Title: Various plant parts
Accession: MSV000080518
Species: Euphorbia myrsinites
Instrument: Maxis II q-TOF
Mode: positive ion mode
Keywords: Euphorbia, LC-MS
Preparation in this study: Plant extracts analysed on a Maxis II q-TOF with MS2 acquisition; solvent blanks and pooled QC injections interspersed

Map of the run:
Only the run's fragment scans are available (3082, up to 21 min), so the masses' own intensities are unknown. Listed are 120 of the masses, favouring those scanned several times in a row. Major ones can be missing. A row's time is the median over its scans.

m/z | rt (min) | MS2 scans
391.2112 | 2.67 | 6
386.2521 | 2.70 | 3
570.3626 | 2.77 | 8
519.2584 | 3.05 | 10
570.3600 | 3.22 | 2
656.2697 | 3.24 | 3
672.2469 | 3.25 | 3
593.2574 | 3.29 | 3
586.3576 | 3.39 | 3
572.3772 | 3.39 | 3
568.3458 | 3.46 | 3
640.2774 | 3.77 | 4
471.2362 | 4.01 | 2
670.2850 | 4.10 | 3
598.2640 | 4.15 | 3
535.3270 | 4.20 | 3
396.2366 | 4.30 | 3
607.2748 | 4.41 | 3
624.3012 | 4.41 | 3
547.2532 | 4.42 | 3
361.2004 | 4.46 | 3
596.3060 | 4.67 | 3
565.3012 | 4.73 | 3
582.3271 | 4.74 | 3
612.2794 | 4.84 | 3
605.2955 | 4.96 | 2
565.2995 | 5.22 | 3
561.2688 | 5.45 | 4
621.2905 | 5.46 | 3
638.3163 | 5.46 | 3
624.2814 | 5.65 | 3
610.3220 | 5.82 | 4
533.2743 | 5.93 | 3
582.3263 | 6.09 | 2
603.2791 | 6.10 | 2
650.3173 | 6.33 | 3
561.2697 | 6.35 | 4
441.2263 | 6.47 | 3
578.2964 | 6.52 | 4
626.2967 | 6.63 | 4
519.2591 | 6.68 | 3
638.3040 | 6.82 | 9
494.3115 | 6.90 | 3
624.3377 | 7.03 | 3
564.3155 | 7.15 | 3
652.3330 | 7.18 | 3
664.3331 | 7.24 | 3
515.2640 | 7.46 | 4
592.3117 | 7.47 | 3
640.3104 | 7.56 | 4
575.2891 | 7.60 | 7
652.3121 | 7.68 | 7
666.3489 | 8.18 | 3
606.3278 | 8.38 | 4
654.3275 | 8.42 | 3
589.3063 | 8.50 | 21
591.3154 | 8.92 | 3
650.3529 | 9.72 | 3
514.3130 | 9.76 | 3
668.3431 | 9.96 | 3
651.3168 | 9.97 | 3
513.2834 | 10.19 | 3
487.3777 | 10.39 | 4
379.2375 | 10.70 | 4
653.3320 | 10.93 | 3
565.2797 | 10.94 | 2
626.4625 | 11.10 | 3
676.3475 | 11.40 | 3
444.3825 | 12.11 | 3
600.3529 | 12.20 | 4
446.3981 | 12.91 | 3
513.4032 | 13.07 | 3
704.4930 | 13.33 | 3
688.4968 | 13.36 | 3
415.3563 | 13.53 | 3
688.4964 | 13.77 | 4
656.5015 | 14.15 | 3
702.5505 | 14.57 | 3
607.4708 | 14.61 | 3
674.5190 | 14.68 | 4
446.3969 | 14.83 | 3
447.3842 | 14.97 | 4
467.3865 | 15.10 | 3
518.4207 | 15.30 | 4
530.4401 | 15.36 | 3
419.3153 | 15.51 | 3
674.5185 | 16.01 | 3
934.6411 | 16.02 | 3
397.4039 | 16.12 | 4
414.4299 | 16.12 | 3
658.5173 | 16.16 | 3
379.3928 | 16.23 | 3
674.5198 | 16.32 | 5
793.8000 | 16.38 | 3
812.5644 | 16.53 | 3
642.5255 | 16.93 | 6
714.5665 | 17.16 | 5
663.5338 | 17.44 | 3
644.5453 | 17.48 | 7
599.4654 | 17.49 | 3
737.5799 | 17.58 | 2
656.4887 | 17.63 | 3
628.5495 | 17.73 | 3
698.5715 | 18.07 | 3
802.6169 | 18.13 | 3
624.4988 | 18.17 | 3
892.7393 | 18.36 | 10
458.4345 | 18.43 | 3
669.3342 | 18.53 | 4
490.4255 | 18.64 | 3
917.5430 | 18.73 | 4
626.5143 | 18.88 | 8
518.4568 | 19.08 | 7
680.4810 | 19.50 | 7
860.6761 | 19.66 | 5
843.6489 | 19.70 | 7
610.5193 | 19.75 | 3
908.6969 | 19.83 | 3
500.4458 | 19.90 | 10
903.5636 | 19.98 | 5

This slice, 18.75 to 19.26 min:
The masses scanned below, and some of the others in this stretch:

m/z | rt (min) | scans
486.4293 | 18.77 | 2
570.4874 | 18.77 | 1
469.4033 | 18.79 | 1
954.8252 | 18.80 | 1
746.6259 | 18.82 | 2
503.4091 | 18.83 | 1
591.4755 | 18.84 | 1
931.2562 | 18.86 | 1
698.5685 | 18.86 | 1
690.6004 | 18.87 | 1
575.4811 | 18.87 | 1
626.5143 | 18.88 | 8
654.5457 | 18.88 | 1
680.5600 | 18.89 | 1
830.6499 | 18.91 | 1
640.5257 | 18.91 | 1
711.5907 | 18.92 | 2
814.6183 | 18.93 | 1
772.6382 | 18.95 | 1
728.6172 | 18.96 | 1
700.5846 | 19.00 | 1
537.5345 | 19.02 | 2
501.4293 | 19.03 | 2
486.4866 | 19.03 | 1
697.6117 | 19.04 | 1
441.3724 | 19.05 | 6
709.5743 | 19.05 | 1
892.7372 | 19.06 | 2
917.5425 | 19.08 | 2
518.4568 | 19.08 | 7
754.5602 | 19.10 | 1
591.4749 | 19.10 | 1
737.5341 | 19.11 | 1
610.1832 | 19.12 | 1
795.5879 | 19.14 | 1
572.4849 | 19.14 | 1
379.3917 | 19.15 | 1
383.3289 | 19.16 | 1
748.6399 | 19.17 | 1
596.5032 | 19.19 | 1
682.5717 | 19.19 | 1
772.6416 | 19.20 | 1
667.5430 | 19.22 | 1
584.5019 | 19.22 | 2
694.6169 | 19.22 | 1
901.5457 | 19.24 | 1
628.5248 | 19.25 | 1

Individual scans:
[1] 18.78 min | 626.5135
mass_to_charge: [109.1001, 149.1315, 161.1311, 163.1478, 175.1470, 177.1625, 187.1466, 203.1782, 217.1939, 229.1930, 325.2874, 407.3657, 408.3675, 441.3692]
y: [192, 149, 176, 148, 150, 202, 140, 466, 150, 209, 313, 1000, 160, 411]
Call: Likely formula C40H64O4 ([M+NH4]+, ion C40H68NO4+).
Peaks:
- 441.3692 C30H49O2+
- 407.3657 C30H47+
- 325.2874 C24H37+
- 229.1930 C17H25+
- 217.1939 C16H25+
- 203.1782 C15H23+
- 187.1466 C14H19+
- 177.1625 C13H21+
- 175.1470 C13H19+
- 163.1478 C12H19+
- 109.1001 C8H13+

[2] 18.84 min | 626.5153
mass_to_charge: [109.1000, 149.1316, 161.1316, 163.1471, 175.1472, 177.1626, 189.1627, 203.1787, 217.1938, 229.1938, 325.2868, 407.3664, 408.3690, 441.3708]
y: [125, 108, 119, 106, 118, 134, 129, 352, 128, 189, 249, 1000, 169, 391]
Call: Likely formula C40H64O4 ([M+NH4]+, ion C40H68NO4+).
Peaks:
- 441.3708 C30H49O2+
- 407.3664 C30H47+
- 325.2868 C24H37+
- 229.1938 C17H25+
- 217.1938 C16H25+
- 203.1787 C15H23+
- 189.1627 C14H21+
- 177.1626 C13H21+
- 175.1472 C13H19+
- 163.1471 C12H19+
- 109.1000 C8H13+

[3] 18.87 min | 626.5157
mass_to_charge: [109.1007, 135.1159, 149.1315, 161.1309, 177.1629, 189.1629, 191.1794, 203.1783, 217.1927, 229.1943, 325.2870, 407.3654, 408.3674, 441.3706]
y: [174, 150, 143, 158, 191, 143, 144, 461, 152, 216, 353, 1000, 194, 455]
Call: Likely formula C40H64O4 ([M+NH4]+, ion C40H68NO4+).
Peaks:
- 441.3706 C30H49O2+
- 407.3654 C30H47+
- 325.2870 C24H37+
- 229.1943 C17H25+
- 217.1927 C16H25+
- 203.1783 C15H23+
- 191.1794 C14H23+
- 189.1629 C14H21+
- 177.1629 C13H21+
- 135.1159 C10H15+
- 109.1007 C8H13+

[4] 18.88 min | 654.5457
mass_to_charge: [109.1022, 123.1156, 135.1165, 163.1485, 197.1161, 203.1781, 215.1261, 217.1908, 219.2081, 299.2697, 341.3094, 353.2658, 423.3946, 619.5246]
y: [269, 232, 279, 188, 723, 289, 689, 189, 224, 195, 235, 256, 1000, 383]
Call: Likely formula C42H68O4 ([M+NH4]+, ion C42H72NO4+).
Peaks:
- 423.3946 C31H51+
- 353.2658 C21H37O4+
- 215.1261 C11H19O4+
- 203.1781 C15H23+
- 197.1161 C11H17O3+
- 135.1165 C10H15+
- 123.1156 C9H15+

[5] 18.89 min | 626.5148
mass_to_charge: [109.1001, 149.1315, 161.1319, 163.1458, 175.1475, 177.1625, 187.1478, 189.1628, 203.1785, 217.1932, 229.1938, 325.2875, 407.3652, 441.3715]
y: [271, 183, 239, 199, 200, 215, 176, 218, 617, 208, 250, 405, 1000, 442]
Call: Likely formula C40H64O4 ([M+NH4]+, ion C40H68NO4+).
Peaks:
- 441.3715 C30H49O2+
- 407.3652 C30H47+
- 325.2875 C24H37+
- 229.1938 C17H25+
- 217.1932 C16H25+
- 203.1785 C15H23+
- 189.1628 C14H21+
- 187.1478 C14H19+
- 177.1625 C13H21+
- 175.1475 C13H19+
- 109.1001 C8H13+

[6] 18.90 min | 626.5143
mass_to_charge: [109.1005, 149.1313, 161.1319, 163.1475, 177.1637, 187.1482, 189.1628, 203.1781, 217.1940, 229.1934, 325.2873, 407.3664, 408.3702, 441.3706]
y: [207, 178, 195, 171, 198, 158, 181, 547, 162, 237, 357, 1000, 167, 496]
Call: Likely formula C40H64O4 ([M+NH4]+, ion C40H68NO4+).
Peaks:
- 441.3706 C30H49O2+
- 407.3664 C30H47+
- 325.2873 C24H37+
- 229.1934 C17H25+
- 217.1940 C16H25+
- 203.1781 C15H23+
- 189.1628 C14H21+
- 187.1482 C14H19+
- 177.1637 C13H21+
- 163.1475 C12H19+
- 109.1005 C8H13+

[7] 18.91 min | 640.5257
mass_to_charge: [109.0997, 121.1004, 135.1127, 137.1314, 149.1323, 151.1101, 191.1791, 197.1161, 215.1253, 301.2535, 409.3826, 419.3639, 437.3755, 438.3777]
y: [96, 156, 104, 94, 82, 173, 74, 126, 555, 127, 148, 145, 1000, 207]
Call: Best ion formula, uncertain: C41H70NO4+. A better scan would help confirm this.
Peaks:
- 437.3755 C31H49O+
- 419.3639 C31H47+
- 409.3826 C30H49+
- 197.1161 C11H17O3+
- 191.1791 C14H23+
- 151.1101 C10H15O+
- 137.1314 C10H17+

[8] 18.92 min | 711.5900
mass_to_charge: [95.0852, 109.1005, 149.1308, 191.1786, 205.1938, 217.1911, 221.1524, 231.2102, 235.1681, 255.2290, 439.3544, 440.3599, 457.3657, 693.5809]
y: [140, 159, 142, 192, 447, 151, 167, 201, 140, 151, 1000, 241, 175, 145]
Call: Likely formula C46H78O5 ([M+H]+, ion C46H79O5+).
Peaks:
- 693.5809 C46H77O4+
- 457.3657 C30H49O3+
- 439.3544 C30H47O2+
- 235.1681 C15H23O2+
- 231.2102 C17H27+
- 221.1524 C14H21O2+
- 205.1938 C15H25+
- 191.1786 C14H23+
- 109.1005 C8H13+
- 95.0852 C7H11+

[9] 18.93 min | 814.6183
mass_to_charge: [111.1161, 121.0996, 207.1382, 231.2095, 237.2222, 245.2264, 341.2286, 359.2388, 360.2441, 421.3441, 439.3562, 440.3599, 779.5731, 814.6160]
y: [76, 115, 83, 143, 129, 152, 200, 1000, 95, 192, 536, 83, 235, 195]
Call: Low-mass fragments fit 111.1161 C8H15+.

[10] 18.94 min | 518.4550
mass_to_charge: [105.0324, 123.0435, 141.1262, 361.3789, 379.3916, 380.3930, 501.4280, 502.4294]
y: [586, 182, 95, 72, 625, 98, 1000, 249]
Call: Best ion formula, uncertain: C33H60NO3+.
Peaks:
- 501.4280 C33H57O3+
- 379.3916 C26H51O+
- 141.1262 C9H17O+
- 123.0435 C7H7O2+
- 105.0324 C7H5O+

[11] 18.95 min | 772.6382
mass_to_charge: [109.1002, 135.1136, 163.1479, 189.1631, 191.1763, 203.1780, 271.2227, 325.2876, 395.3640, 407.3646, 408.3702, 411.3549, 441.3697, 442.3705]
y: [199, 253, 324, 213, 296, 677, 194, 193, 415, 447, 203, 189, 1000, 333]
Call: Best ion formula, uncertain: C48H86NO6+. A better scan would help confirm this.
Peaks:
- 441.3697 C30H49O2+
- 407.3646 C30H47+
- 395.3640 C29H47+
- 325.2876 C24H37+
- 203.1780 C15H23+
- 189.1631 C14H21+
- 163.1479 C12H19+
- 109.1002 C8H13+

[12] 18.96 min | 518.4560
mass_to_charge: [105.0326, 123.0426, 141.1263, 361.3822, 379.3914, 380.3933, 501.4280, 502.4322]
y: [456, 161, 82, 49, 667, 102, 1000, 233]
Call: Best ion formula, uncertain: C33H60NO3+.
Peaks:
- 501.4280 C33H57O3+
- 379.3914 C26H51O+
- 361.3822 C26H49+
- 141.1263 C9H17O+
- 123.0426 C7H7O2+
- 105.0326 C7H5O+

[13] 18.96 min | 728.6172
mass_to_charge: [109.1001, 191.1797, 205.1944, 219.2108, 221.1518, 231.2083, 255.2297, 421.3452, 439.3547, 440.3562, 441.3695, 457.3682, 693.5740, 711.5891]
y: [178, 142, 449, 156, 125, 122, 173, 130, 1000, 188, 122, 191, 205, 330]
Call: Elutes with scan 8, and the two masses fit one molecule, C46H78O5, as [M+H]+ there and [M+NH4]+ here. So this ion is probably C46H82NO5+.
Peaks:
- 711.5891 C46H79O5+
- 457.3682 C30H49O3+
- 441.3695 C30H49O2+
- 439.3547 C30H47O2+
- 255.2297 C16H31O2+
- 231.2083 C17H27+
- 221.1518 C14H21O2+
- 219.2108 C16H27+
- 205.1944 C15H25+
- 109.1001 C8H13+

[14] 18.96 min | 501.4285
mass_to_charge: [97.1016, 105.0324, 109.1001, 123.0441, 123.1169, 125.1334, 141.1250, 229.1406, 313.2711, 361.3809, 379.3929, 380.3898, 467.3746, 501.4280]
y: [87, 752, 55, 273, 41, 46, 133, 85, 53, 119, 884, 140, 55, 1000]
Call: Low-mass fragments fit 123.0441 C7H7O2+, 109.1001 C8H13+, 97.1016 C7H13+.

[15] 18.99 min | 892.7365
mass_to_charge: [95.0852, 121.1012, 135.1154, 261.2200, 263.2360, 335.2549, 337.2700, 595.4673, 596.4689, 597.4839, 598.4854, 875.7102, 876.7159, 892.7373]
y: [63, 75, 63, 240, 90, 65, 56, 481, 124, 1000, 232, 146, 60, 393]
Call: triacylglycerol; TG 54:8; C57H94O6; [M+NH4]+. Only the total of carbons and double bonds is known.
Peaks:
- 892.7373 precursor
- 875.7102 C57H95O6+
- 597.4839 C39H65O4+
- 595.4673 C39H63O4+
- 335.2549 C21H35O3+
- 263.2360 C18H31O+
- 261.2200 C18H29O+
- 135.1154 C10H15+
- 95.0852 C7H11+

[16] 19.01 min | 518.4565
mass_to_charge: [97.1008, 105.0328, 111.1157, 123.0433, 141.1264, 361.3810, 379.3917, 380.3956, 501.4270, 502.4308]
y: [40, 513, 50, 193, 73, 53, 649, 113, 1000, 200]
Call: Best ion formula, uncertain: C33H60NO3+.
Peaks:
- 501.4270 C33H57O3+
- 379.3917 C26H51O+
- 361.3810 C26H49+
- 141.1264 C9H17O+
- 123.0433 C7H7O2+
- 111.1157 C8H15+
- 105.0328 C7H5O+
- 97.1008 C7H13+

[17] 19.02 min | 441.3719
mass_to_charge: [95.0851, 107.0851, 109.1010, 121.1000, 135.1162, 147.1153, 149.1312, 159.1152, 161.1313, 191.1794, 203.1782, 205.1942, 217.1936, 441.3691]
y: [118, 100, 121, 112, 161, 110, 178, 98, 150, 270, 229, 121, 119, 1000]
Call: Ion formula C30H49O2+; adduct and structure open.
Peaks:
- 441.3691 precursor
- 217.1936 C16H25+
- 205.1942 C15H25+
- 203.1782 C15H23+
- 191.1794 C14H23+
- 159.1152 C12H15+
- 147.1153 C11H15+
- 135.1162 C10H15+
- 109.1010 C8H13+
- 107.0851 C8H11+
- 95.0851 C7H11+

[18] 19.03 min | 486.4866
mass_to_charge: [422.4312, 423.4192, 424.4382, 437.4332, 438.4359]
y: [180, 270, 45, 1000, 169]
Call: Best ion formula, uncertain: C30H64NO3+.
Peaks:
- 437.4332 C29H57O2+
- 423.4192 C28H55O2+
- 422.4312 C28H56NO+
Candidates for C30H60O3 [M+NH4]+, with the chance of each:
- 21-hydroxytriacontanoic acid, CCCCCCCCCC(O)CCCCCCCCCCCCCCCCCCCC(=O)O (in silico) (0.04)
- methyl (5S)-5-hydroxynonacosanoate, CCCCCCCCCCCCCCCCCCCCCCCCC(O)CCCC(=O)OC (0.03)
- 5-hydroxytriacontanoic acid, CCCCCCCCCCCCCCCCCCCCCCCCCC(O)CCCC(=O)O (0.03)
- dodecyl 12-hydroxyoctadecanoate, CCCCCCCCCCCCOC(=O)CCCCCCCCCCC(O)CCCCCC (0.03)
- not listed (0.87)

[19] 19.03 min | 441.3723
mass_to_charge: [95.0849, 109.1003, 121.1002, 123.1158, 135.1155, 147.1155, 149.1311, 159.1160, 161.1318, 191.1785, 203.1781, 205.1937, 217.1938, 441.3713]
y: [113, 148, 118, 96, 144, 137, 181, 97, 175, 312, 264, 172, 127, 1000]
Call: Ion formula C30H49O2+; adduct and structure open.
Peaks:
- 441.3713 precursor
- 217.1938 C16H25+
- 205.1937 C15H25+
- 203.1781 C15H23+
- 191.1785 C14H23+
- 159.1160 C12H15+
- 147.1155 C11H15+
- 135.1155 C10H15+
- 123.1158 C9H15+
- 109.1003 C8H13+
- 95.0849 C7H11+

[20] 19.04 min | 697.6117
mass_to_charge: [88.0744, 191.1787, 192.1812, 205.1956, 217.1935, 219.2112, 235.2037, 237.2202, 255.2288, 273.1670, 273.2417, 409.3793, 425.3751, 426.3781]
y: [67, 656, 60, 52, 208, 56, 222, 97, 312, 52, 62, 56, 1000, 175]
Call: Ion formula C46H81O4+; adduct and structure open.
Peaks:
- 425.3751 C30H49O+
- 409.3793 C30H49+
- 273.2417 C16H33O3+
- 237.2202 C16H29O+
- 235.2037 C16H27O+
- 217.1935 C16H25+
- 191.1787 C14H23+

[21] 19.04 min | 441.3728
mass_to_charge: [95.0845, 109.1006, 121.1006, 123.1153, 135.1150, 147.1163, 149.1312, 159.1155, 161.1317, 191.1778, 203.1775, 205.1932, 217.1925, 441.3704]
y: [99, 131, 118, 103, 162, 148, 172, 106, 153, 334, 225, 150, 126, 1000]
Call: Ion formula C30H49O2+; adduct and structure open.
Peaks:
- 441.3704 precursor
- 205.1932 C15H25+
- 203.1775 C15H23+
- 191.1778 C14H23+
- 159.1155 C12H15+
- 147.1163 C11H15+
- 123.1153 C9H15+
- 109.1006 C8H13+
- 95.0845 C7H11+

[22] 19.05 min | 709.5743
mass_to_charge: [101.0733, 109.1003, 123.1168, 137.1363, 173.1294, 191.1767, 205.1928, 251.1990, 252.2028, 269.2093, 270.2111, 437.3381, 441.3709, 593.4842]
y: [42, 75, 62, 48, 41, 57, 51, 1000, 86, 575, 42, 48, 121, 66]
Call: Ion formula C46H77O5+; adduct and structure open.
Peaks:
- 441.3709 C30H49O2+
- 437.3381 C30H45O2+
- 269.2093 C16H29O3+
- 251.1990 C16H27O2+
- 123.1168 C9H15+
- 109.1003 C8H13+

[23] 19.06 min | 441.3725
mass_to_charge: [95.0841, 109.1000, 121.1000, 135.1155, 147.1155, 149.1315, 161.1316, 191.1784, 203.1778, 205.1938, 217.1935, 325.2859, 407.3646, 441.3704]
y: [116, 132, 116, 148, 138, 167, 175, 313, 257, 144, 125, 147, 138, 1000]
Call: Ion formula C30H49O2+; adduct and structure open.
Peaks:
- 441.3704 precursor
- 325.2859 C24H37+
- 217.1935 C16H25+
- 205.1938 C15H25+
- 203.1778 C15H23+
- 191.1784 C14H23+
- 147.1155 C11H15+
- 135.1155 C10H15+
- 109.1000 C8H13+

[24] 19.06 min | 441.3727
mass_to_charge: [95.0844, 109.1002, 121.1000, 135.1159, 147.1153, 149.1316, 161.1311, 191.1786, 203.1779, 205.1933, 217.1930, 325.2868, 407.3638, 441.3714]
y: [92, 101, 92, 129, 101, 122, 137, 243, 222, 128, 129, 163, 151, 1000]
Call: Ion formula C30H49O2+; adduct and structure open.
Peaks:
- 441.3714 precursor
- 325.2868 C24H37+
- 217.1930 C16H25+
- 205.1933 C15H25+
- 203.1779 C15H23+
- 191.1786 C14H23+
- 147.1153 C11H15+
- 135.1159 C10H15+
- 109.1002 C8H13+
- 95.0844 C7H11+

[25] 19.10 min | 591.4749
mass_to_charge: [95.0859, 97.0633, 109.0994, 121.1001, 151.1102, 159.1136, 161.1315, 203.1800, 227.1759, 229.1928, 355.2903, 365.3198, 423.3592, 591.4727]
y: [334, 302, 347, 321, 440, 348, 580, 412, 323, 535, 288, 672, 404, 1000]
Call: Best ion formula, uncertain: C40H63O3+.

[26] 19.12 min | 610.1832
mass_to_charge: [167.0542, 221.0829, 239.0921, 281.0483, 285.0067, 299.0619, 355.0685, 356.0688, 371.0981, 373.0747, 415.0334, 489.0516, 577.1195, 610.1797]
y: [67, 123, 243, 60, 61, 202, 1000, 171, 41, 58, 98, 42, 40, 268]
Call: Likely siloxane background ion.

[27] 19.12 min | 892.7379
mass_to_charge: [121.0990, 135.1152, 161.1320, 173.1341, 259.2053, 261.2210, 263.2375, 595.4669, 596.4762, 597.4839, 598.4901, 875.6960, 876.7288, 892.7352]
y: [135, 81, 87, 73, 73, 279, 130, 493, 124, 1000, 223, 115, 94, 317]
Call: Lipid: TG 54:8 (C57H94O6, [M+NH4]+).
Peaks:
- 892.7352 precursor
- 597.4839 C39H65O4+
- 596.4762 C39H64O4+•
- 595.4669 C39H63O4+
- 261.2210 C18H29O+
- 259.2053 C18H27O+

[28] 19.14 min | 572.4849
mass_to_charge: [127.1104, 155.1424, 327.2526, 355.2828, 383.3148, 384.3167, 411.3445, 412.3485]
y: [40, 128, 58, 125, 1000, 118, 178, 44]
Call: triacylglycerol; TG 30:0; C33H62O6; [M+NH4]+. Sum composition; the individual chains are not resolved.
Peaks:
- 411.3445 C25H47O4+
- 383.3148 C23H43O4+
- 355.2828 C21H39O4+
- 327.2526 C19H35O4+
- 155.1424 C10H19O+
- 127.1104 C8H15O+

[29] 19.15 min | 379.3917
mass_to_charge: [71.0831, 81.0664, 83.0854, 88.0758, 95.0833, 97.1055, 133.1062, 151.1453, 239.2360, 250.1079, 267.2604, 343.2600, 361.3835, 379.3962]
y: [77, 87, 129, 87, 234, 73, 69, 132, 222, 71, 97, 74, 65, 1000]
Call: Low-mass fragments fit 88.0758 C4H10NO+, 83.0854 C6H11+.

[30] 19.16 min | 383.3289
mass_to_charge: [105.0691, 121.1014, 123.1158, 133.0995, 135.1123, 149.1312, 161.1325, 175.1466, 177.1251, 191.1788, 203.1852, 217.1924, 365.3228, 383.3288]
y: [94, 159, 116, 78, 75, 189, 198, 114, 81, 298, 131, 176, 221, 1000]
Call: Ion formula C27H43O+; adduct and structure open.

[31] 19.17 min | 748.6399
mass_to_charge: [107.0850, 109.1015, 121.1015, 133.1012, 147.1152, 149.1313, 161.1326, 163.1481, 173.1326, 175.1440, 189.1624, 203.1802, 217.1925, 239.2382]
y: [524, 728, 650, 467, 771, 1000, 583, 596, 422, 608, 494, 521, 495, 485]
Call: Low-mass fragments fit 173.1326 C13H17+, 163.1481 C12H19+, 109.1015 C8H13+, 107.0850 C8H11+.

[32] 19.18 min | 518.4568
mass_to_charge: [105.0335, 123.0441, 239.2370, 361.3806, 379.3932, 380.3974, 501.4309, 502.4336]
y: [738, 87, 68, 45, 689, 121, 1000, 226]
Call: Best ion formula, uncertain: C33H60NO3+.
Peaks:
- 501.4309 C33H57O3+
- 379.3932 C26H51O+
- 361.3806 C26H49+
- 239.2370 C16H31O+
- 123.0441 C7H7O2+
- 105.0335 C7H5O+

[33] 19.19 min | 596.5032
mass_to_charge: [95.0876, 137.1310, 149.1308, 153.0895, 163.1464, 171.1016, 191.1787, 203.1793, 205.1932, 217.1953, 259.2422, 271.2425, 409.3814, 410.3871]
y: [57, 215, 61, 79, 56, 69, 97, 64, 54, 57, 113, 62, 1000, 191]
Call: Likely formula C39H62O3 ([M+NH4]+, ion C39H66NO3+).
Peaks:
- 409.3814 C30H49+
- 259.2422 C19H31+
- 217.1953 C16H25+
- 205.1932 C15H25+
- 203.1793 C15H23+
- 191.1787 C14H23+
- 171.1016 C9H15O3+
- 163.1464 C12H19+
- 153.0895 C9H13O2+
- 137.1310 C10H17+

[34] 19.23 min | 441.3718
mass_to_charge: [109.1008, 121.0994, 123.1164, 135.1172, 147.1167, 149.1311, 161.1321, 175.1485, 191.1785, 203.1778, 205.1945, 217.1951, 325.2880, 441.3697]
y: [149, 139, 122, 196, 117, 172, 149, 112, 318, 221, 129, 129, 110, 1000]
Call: Ion formula C30H49O2+; adduct and structure open. Possibly formed in the source.
Peaks:
- 441.3697 precursor
- 325.2880 C24H37+
- 217.1951 C16H25+
- 205.1945 C15H25+
- 203.1778 C15H23+
- 191.1785 C14H23+
- 147.1167 C11H15+
- 123.1164 C9H15+
- 109.1008 C8H13+

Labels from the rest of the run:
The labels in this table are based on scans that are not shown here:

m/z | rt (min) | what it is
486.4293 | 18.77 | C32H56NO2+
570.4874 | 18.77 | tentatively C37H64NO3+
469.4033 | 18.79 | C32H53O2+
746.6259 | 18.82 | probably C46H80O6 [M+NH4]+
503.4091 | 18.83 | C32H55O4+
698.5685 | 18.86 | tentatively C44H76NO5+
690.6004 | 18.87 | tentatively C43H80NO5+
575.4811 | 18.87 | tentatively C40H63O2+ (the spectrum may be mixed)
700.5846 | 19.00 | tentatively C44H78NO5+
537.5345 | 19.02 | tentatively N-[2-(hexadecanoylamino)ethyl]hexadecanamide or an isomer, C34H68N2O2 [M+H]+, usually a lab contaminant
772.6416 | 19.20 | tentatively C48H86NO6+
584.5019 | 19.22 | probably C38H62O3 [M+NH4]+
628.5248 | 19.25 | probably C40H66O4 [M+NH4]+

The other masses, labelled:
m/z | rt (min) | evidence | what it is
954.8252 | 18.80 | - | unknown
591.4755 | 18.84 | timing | probably [M+H-H2O]+ of the molecule that gives 626.5143 (C40H64O4)
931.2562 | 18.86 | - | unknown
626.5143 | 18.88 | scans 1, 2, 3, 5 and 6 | probably C40H64O4 [M+NH4]+
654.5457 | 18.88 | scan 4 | probably C42H68O4 [M+NH4]+
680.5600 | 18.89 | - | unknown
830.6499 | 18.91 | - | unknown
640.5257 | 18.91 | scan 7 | tentatively C41H70NO4+
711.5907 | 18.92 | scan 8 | probably C46H78O5 [M+H]+
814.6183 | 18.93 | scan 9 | unknown
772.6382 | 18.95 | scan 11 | tentatively C48H86NO6+
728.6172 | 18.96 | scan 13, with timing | probably [M+NH4]+ of the molecule that gives 711.5907 (C46H78O5)
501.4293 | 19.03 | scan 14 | unknown
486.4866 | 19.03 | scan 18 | tentatively C30H64NO3+
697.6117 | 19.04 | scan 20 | C46H81O4+
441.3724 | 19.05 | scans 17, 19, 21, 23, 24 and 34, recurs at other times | C30H49O2+ (perhaps background, or a peak's tail)
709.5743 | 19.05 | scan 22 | C46H77O5+
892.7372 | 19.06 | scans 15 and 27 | TG 54:8, C57H94O6 [M+NH4]+
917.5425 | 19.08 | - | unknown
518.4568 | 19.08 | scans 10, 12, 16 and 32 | tentatively C33H60NO3+
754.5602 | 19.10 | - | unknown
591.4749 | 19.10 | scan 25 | tentatively C40H63O3+
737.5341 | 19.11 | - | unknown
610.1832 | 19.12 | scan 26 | probably a siloxane background ion
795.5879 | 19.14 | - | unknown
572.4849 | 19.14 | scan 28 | TG 30:0, C33H62O6 [M+NH4]+
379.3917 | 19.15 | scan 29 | unknown
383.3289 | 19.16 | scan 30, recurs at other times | probably C27H43O+ (perhaps background, or a peak's tail)
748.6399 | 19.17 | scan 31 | unknown
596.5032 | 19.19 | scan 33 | probably C39H62O3 [M+NH4]+
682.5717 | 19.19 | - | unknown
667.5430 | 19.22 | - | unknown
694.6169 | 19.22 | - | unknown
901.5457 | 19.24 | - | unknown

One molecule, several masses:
- At 18.88 min, 2 masses probably come from one molecule, C40H64O4: 626.5143 [M+NH4]+ and 591.4755 [M+H-H2O]+.
- At 18.92 min, 2 masses probably come from one molecule, C46H78O5: 711.5907 [M+H]+ and 728.6172 [M+NH4]+.